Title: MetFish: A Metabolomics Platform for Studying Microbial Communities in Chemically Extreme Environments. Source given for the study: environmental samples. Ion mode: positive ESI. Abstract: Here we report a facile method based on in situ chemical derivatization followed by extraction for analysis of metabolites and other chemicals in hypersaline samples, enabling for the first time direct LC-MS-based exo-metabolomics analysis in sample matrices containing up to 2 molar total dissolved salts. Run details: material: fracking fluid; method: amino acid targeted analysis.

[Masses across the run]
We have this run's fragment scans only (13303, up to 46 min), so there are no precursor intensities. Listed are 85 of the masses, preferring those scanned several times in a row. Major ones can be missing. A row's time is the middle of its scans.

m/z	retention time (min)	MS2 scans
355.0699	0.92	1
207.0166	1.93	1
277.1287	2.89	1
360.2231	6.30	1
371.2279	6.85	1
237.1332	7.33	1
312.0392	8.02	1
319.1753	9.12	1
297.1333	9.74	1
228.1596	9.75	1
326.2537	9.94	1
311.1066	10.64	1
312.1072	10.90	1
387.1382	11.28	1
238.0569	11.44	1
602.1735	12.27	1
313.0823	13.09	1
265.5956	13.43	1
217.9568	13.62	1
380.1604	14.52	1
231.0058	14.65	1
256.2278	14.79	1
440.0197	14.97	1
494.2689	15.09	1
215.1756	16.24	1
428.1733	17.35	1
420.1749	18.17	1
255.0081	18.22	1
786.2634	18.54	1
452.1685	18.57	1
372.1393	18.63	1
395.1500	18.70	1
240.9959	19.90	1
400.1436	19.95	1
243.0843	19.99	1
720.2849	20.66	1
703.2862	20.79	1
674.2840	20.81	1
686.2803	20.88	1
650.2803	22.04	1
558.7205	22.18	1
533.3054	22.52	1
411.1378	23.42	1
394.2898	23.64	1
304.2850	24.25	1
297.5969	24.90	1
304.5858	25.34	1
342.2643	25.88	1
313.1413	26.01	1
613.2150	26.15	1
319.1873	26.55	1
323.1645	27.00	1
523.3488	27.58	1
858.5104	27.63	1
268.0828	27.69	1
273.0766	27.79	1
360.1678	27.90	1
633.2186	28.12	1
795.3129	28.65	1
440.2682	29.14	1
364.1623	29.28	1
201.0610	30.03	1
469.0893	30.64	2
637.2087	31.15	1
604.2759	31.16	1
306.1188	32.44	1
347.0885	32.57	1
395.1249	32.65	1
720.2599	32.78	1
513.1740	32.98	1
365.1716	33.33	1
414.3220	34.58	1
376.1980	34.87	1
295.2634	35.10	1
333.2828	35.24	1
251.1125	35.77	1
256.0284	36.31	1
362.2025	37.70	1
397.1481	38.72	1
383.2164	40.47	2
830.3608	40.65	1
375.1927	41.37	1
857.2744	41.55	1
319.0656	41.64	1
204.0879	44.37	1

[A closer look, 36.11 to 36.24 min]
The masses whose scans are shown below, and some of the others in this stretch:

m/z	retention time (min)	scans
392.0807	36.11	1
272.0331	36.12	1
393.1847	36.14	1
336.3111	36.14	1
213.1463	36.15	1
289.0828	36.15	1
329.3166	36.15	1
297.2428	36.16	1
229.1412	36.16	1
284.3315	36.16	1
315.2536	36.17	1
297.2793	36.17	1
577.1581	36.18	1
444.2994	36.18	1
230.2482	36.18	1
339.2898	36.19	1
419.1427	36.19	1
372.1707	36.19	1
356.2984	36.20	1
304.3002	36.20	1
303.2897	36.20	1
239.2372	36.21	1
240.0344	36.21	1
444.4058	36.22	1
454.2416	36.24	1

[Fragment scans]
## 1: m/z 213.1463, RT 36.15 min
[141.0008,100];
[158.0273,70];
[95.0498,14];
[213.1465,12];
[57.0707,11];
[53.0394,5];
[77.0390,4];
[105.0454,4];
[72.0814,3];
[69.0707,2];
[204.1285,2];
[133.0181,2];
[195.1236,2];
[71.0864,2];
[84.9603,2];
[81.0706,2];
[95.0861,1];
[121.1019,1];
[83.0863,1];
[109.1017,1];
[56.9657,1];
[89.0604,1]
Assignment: Small ions: 57.0707 C4H9+.

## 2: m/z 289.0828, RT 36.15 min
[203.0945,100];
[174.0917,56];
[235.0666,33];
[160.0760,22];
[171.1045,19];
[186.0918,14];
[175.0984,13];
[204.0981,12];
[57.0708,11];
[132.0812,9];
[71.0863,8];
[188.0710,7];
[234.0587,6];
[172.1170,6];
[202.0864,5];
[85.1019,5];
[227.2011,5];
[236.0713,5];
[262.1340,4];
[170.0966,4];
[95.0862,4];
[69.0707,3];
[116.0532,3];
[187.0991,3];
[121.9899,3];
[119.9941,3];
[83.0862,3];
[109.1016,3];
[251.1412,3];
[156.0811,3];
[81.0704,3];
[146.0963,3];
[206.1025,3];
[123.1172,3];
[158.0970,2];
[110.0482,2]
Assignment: Small ions: 132.0812 C9H10N+, 85.1019 C6H13+, 71.0863 C5H11+, 57.0708 C4H9+.

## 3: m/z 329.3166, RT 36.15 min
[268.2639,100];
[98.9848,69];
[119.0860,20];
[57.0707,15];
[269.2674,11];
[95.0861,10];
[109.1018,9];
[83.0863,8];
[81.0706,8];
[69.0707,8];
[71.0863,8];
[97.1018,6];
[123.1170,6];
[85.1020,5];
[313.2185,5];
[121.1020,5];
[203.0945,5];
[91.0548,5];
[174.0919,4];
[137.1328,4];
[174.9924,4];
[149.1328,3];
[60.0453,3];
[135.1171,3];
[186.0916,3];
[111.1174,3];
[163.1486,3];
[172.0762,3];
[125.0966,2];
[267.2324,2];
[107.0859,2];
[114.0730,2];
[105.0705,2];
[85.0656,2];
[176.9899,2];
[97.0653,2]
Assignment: C19H41N2O2+; most likely C19H40N2O2 as [M+H]+. No structure assigned. Likely class: Fatty Acyls.
Assigned peaks:
- 268.2639 = C17H34NO+
- 123.1170 = C9H15+
- 121.1020 = C9H13+
- 119.0860 = C9H11+
- 109.1018 = C8H13+
- 97.1018 = C7H13+
- 95.0861 = C7H11+
- 91.0548 = C7H7+
- 85.1020 = C6H13+
- 83.0863 = C6H11+
- 81.0706 = C6H9+
- 71.0863 = C5H11+
- 69.0707 = C5H9+
- 57.0707 = C4H9+
Candidates for C19H40N2O2 [M+H]+, with the chance of each:
- N,N-dimethyl-3-(tetradecanoylamino)propan-1-amine oxide, CCCCCCCCCCCCCC(=O)NCCC[N+](C)(C)[O-] 42%
- other 58%

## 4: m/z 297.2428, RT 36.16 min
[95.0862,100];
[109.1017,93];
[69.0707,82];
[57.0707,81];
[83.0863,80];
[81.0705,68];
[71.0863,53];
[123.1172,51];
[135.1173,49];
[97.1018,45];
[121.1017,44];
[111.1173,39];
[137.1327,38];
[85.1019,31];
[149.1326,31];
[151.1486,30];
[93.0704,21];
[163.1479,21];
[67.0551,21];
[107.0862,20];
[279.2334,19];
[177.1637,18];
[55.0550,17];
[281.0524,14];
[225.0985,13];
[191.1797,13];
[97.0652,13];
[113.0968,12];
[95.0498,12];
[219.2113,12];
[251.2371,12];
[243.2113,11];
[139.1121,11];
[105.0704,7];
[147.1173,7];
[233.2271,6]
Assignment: Composition C18H33O3+; not identified further. Likely class: Fatty Acyls.
Assigned peaks:
- 279.2334 = C18H31O2+
- 243.2113 = C18H27+
- 233.2271 = C17H29+
- 219.2113 = C16H27+
- 191.1797 = C14H23+
- 177.1637 = C13H21+
- 151.1486 = C11H19+
- 149.1326 = C11H17+
- 147.1173 = C11H15+
- 139.1121 = C9H15O+
- 137.1327 = C10H17+
- 135.1173 = C10H15+
- 123.1172 = C9H15+
- 121.1017 = C9H13+
- 113.0968 = C7H13O+
- 111.1173 = C8H15+
- 109.1017 = C8H13+
- 107.0862 = C8H11+
- 105.0704 = C8H9+
- 97.1018 = C7H13+
- 97.0652 = C6H9O+
- 95.0862 = C7H11+
- 95.0498 = C6H7O+
- 93.0704 = C7H9+
- 85.1019 = C6H13+
- 83.0863 = C6H11+
- 81.0705 = C6H9+
- 71.0863 = C5H11+
- 69.0707 = C5H9+
- 67.0551 = C5H7+
- 57.0707 = C4H9+
- 55.0550 = C4H7+

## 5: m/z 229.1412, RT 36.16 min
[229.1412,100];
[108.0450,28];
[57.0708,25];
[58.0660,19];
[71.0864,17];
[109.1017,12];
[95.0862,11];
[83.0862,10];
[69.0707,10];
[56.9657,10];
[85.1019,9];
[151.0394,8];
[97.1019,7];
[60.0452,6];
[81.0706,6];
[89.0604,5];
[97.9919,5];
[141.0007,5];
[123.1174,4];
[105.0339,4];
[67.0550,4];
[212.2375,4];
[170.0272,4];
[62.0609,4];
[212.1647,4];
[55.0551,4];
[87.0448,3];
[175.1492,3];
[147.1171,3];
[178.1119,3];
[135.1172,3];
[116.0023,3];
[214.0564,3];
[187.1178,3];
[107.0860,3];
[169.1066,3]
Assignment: C10H22NaO4+; most likely C10H22O4 as [M+Na]+. No structure assigned. A better scan would help confirm this.
Assigned peaks:
- 229.1412 = precursor
- 135.1172 = C10H15+
- 123.1174 = C9H15+
- 109.1017 = C8H13+
- 107.0860 = C8H11+
- 97.1019 = C7H13+
- 95.0862 = C7H11+
- 89.0604 = C4H9O2+
- 87.0448 = C4H7O2+
- 85.1019 = C6H13+
- 83.0862 = C6H11+
- 81.0706 = C6H9+
- 71.0864 = C5H11+
- 69.0707 = C5H9+
- 67.0550 = C5H7+
- 57.0708 = C4H9+
- 55.0551 = C4H7+

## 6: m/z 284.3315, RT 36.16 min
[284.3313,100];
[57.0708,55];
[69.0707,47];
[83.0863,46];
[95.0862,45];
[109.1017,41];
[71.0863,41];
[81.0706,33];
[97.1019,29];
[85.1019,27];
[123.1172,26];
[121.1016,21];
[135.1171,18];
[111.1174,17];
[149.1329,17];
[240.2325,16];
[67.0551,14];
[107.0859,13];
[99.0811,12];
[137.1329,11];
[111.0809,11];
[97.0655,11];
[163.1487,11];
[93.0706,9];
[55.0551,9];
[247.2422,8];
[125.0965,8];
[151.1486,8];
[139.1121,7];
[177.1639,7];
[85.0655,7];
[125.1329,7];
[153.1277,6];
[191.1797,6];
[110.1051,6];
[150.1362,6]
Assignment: Ion formula probably C19H42N+.

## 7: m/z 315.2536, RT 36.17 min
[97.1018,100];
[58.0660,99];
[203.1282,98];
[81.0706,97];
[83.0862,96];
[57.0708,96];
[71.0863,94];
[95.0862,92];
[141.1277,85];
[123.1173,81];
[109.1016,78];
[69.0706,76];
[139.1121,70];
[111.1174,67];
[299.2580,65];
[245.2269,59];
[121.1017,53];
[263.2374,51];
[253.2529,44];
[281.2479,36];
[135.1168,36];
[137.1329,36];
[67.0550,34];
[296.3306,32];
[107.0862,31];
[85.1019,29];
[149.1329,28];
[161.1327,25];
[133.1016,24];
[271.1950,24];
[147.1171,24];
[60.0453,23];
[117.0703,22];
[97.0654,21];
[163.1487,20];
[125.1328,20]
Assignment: C18H35O4+; most likely C18H34O4 as [M+H]+. No structure assigned.
Assigned peaks:
- 253.2529 = C17H33O+
- 203.1282 = C10H19O4+
- 163.1487 = C12H19+
- 161.1327 = C12H17+
- 149.1329 = C11H17+
- 147.1171 = C11H15+
- 141.1277 = C9H17O+
- 139.1121 = C9H15O+
- 137.1329 = C10H17+
- 135.1168 = C10H15+
- 133.1016 = C10H13+
- 125.1328 = C9H17+
- 123.1173 = C9H15+
- 121.1017 = C9H13+
- 117.0703 = C9H9+
- 111.1174 = C8H15+
- 109.1016 = C8H13+
- 107.0862 = C8H11+
- 97.1018 = C7H13+
- 97.0654 = C6H9O+
- 95.0862 = C7H11+
- 85.1019 = C6H13+
- 83.0862 = C6H11+
- 81.0706 = C6H9+
- 71.0863 = C5H11+
- 69.0706 = C5H9+
- 67.0550 = C5H7+
- 57.0708 = C4H9+

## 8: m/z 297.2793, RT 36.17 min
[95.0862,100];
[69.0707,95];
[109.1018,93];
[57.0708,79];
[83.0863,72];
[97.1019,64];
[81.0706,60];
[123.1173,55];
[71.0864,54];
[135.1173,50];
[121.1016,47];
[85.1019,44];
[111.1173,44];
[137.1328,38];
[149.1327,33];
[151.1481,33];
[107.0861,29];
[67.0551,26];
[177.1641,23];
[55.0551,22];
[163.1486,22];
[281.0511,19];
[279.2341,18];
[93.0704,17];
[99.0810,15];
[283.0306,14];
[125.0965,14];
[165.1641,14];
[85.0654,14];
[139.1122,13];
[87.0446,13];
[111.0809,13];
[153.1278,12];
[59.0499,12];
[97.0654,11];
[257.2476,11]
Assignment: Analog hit: FA 18:1 | [M+H]+ | delta +14.0157 | +CH2. (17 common, 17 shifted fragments) That gives C19H36O2 ([M+H]+). Likely change: one more CH2 (methylated form or homolog). The scaffold is a hypothesis.
Assigned peaks:
- 165.1641 = C12H21+
- 163.1486 = C12H19+
- 153.1278 = C10H17O+
- 151.1481 = C11H19+
- 149.1327 = C11H17+
- 139.1122 = C9H15O+
- 137.1328 = C10H17+
- 135.1173 = C10H15+
- 125.0965 = C8H13O+
- 123.1173 = C9H15+
- 121.1016 = C9H13+
- 111.1173 = C8H15+
- 111.0809 = C7H11O+
- 109.1018 = C8H13+
- 107.0861 = C8H11+
- 99.0810 = C6H11O+
- 97.1019 = C7H13+
- 97.0654 = C6H9O+
- 95.0862 = C7H11+
- 93.0704 = C7H9+
- 85.1019 = C6H13+
- 85.0654 = C5H9O+
- 83.0863 = C6H11+
- 81.0706 = C6H9+
- 71.0864 = C5H11+
- 69.0707 = C5H9+
- 67.0551 = C5H7+
- 57.0708 = C4H9+
- 55.0551 = C4H7+

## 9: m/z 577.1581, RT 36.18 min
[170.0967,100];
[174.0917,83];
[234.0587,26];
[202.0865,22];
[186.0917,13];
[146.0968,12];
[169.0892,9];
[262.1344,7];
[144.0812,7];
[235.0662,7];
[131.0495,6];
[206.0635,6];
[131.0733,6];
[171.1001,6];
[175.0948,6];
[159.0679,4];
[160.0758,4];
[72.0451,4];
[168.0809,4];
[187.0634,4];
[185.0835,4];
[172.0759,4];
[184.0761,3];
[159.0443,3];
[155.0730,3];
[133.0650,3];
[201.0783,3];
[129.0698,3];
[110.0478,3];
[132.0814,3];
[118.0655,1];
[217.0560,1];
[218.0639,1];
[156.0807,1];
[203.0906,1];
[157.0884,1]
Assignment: Small ions: 146.0968 C10H12N+, 144.0812 C10H10N+.

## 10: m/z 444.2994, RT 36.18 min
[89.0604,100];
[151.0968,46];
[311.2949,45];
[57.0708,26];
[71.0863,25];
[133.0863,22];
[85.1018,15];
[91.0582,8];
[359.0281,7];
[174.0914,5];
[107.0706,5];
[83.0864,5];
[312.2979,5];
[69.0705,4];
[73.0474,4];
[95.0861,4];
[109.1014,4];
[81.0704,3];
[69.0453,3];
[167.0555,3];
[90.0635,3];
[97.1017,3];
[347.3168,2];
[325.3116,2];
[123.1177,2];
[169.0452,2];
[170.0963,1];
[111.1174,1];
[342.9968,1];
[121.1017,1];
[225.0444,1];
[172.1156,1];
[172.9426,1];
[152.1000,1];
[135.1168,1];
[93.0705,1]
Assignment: C20H46NO7S+; most likely C20H42O7S as [M+NH4]+. No structure assigned.
Assigned peaks:
- 151.0968 = C6H15O4+
- 133.0863 = C6H13O3+
- 107.0706 = C4H11O3+
- 95.0861 = C7H11+
- 91.0582 = C4H11S+
- 89.0604 = C4H9O2+
- 85.1018 = C6H13+
- 83.0864 = C6H11+
- 71.0863 = C5H11+
- 69.0705 = C5H9+
- 57.0708 = C4H9+
Candidates for C20H42O7S [M+NH4]+, with the chance of each:
- 2-[2-(2-tetradecoxyethoxy)ethoxy]ethyl hydrogen sulfate, CCCCCCCCCCCCCCOCCOCCOCCOS(=O)(=O)O 37%
- other 63%

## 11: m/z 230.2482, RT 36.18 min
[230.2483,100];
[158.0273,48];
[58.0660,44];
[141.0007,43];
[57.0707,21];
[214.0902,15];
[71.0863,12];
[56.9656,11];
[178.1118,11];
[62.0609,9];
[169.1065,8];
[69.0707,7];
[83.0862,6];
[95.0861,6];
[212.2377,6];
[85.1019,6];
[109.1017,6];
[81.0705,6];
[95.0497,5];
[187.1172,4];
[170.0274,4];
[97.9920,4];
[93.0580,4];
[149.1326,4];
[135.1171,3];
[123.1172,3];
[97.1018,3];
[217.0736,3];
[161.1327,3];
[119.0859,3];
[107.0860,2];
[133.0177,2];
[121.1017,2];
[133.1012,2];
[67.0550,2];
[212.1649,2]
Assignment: Composition C14H32NO+; not identified further.

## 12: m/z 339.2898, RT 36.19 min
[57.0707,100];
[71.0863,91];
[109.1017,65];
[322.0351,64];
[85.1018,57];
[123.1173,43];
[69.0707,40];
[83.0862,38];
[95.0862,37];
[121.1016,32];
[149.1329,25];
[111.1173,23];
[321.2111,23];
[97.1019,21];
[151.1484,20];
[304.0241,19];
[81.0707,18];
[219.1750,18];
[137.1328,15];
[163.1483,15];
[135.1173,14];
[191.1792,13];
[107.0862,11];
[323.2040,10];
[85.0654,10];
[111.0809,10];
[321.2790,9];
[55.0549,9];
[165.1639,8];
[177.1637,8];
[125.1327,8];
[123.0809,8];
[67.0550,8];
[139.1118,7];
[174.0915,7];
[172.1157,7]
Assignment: Composition C21H39O3+; not identified further.
Assigned peaks:
- 177.1637 = C13H21+
- 165.1639 = C12H21+
- 163.1483 = C12H19+
- 151.1484 = C11H19+
- 149.1329 = C11H17+
- 139.1118 = C9H15O+
- 137.1328 = C10H17+
- 135.1173 = C10H15+
- 125.1327 = C9H17+
- 123.1173 = C9H15+
- 123.0809 = C8H11O+
- 121.1016 = C9H13+
- 111.1173 = C8H15+
- 111.0809 = C7H11O+
- 109.1017 = C8H13+
- 107.0862 = C8H11+
- 97.1019 = C7H13+
- 95.0862 = C7H11+
- 85.1018 = C6H13+
- 85.0654 = C5H9O+
- 83.0862 = C6H11+
- 81.0707 = C6H9+
- 71.0863 = C5H11+
- 69.0707 = C5H9+
- 67.0550 = C5H7+
- 57.0707 = C4H9+
- 55.0549 = C4H7+

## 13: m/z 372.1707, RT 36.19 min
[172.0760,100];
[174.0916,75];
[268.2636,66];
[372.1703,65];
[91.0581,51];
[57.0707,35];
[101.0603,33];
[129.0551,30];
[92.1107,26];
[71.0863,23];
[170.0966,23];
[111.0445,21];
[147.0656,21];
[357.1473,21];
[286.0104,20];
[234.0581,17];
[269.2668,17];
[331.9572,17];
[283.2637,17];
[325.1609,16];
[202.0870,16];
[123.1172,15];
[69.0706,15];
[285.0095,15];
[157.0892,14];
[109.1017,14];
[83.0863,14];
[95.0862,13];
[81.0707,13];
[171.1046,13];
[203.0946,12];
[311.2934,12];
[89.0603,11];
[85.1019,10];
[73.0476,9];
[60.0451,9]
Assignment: Small ions: 129.0551 C6H9O3+, 123.1172 C9H15+, 111.0445 C6H7O2+, 109.1017 C8H13+, 101.0603 C5H9O2+, 95.0862 C7H11+, 89.0603 C4H9O2+, 85.1019 C6H13+, 83.0863 C6H11+, 81.0707 C6H9+, 71.0863 C5H11+, 69.0706 C5H9+, 60.0451 C2H6NO+, 57.0707 C4H9+.

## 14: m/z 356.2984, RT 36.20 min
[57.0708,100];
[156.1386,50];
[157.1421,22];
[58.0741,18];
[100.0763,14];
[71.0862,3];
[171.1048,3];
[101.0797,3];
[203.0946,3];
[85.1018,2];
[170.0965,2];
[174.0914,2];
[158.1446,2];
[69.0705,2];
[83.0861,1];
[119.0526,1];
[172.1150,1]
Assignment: Ranked ion formulas (unconfirmed): C21H42NOS+, score 0.85. The first would be C21H41NOS as [M+H]+. Assuming C21H42NOS+: assigned ions: 156.1386 C9H18NO+, 100.0763 C5H10NO+, 57.0708 C4H9+.

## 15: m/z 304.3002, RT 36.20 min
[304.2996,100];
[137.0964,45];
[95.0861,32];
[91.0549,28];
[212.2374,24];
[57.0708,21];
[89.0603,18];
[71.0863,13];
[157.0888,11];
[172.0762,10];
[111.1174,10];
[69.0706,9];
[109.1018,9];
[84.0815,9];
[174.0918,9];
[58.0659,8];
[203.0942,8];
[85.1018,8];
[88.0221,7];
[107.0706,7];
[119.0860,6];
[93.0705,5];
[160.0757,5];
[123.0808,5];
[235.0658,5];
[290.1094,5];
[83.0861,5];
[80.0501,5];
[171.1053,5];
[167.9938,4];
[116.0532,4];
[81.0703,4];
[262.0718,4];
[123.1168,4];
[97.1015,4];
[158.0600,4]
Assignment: Small ions: 119.0860 C9H11+, 111.1174 C8H15+, 109.1018 C8H13+, 97.1015 C7H13+, 95.0861 C7H11+, 93.0705 C7H9+, 91.0549 C7H7+, 89.0603 C4H9O2+, 85.1018 C6H13+, 84.0815 C5H10N+, 83.0861 C6H11+, 81.0703 C6H9+, 80.0501 C5H6N+, 71.0863 C5H11+, 69.0706 C5H9+, 58.0659 C3H8N+, 57.0708 C4H9+. Commonly read as 91.0549 (benzyl or tropylium), 89.0603 (polyethylene glycol unit), 84.0815 (lysine or pipecolate immonium), though other structures fit.

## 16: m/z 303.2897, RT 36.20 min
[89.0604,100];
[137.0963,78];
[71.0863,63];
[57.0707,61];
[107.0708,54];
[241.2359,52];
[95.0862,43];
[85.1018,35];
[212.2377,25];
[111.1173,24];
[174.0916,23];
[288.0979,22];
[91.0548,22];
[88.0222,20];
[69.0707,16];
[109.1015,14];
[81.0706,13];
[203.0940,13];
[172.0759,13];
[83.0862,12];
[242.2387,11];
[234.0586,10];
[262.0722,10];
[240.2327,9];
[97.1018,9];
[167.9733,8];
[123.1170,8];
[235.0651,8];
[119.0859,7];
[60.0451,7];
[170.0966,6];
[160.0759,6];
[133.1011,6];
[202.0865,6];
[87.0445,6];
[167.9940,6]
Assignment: C18H39O3+; most likely C18H38O3 as [M+H]+. No structure assigned.
Assigned peaks:
- 123.1170 = C9H15+
- 111.1173 = C8H15+
- 109.1015 = C8H13+
- 107.0708 = C4H11O3+
- 97.1018 = C7H13+
- 95.0862 = C7H11+
- 87.0445 = C4H7O2+
- 85.1018 = C6H13+
- 83.0862 = C6H11+
- 81.0706 = C6H9+
- 71.0863 = C5H11+
- 69.0707 = C5H9+
- 57.0707 = C4H9+

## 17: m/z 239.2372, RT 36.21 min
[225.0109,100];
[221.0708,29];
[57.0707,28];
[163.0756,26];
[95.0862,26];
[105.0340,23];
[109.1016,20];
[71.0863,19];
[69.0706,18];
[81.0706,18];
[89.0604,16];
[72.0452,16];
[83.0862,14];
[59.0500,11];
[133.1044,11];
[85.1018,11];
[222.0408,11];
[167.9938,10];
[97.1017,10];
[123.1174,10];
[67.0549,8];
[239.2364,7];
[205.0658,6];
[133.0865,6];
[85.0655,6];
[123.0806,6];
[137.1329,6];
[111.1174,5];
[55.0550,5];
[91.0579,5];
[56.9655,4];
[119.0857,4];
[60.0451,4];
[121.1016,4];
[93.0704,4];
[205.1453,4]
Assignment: Ion formula probably C16H31O+.

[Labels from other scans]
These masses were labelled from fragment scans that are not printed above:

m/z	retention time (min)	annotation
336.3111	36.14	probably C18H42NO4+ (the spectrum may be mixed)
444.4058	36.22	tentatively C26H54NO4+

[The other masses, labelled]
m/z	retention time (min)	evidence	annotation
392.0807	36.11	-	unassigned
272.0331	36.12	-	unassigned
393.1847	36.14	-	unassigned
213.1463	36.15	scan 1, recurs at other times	unassigned (perhaps background, or a peak's tail)
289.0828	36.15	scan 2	unassigned
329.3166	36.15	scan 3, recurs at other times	probably C19H40N2O2 [M+H]+ (perhaps background, or a peak's tail)
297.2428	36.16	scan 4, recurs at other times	C18H33O3+ (perhaps background, or a peak's tail)
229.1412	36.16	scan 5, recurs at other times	probably C10H22O4 [M+Na]+ (perhaps background, or a peak's tail)
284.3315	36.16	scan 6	tentatively C19H42N+
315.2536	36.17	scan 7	probably C18H34O4 [M+H]+
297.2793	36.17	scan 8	probably C19H36O2 [M+H]+
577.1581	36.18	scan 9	unassigned
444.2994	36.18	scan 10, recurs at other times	probably C20H42O7S [M+NH4]+ (perhaps background, or a peak's tail)
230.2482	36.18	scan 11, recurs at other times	probably C14H32NO+ (perhaps background, or a peak's tail)
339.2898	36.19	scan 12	C21H39O3+
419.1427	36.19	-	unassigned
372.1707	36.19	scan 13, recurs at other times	unassigned (perhaps background, or a peak's tail)
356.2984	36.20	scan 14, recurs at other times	unassigned (perhaps background, or a peak's tail)
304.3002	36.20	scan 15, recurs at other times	unassigned (perhaps background, or a peak's tail)
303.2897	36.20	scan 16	probably C18H38O3 [M+H]+
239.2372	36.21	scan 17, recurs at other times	tentatively C16H31O+ (perhaps background, or a peak's tail)
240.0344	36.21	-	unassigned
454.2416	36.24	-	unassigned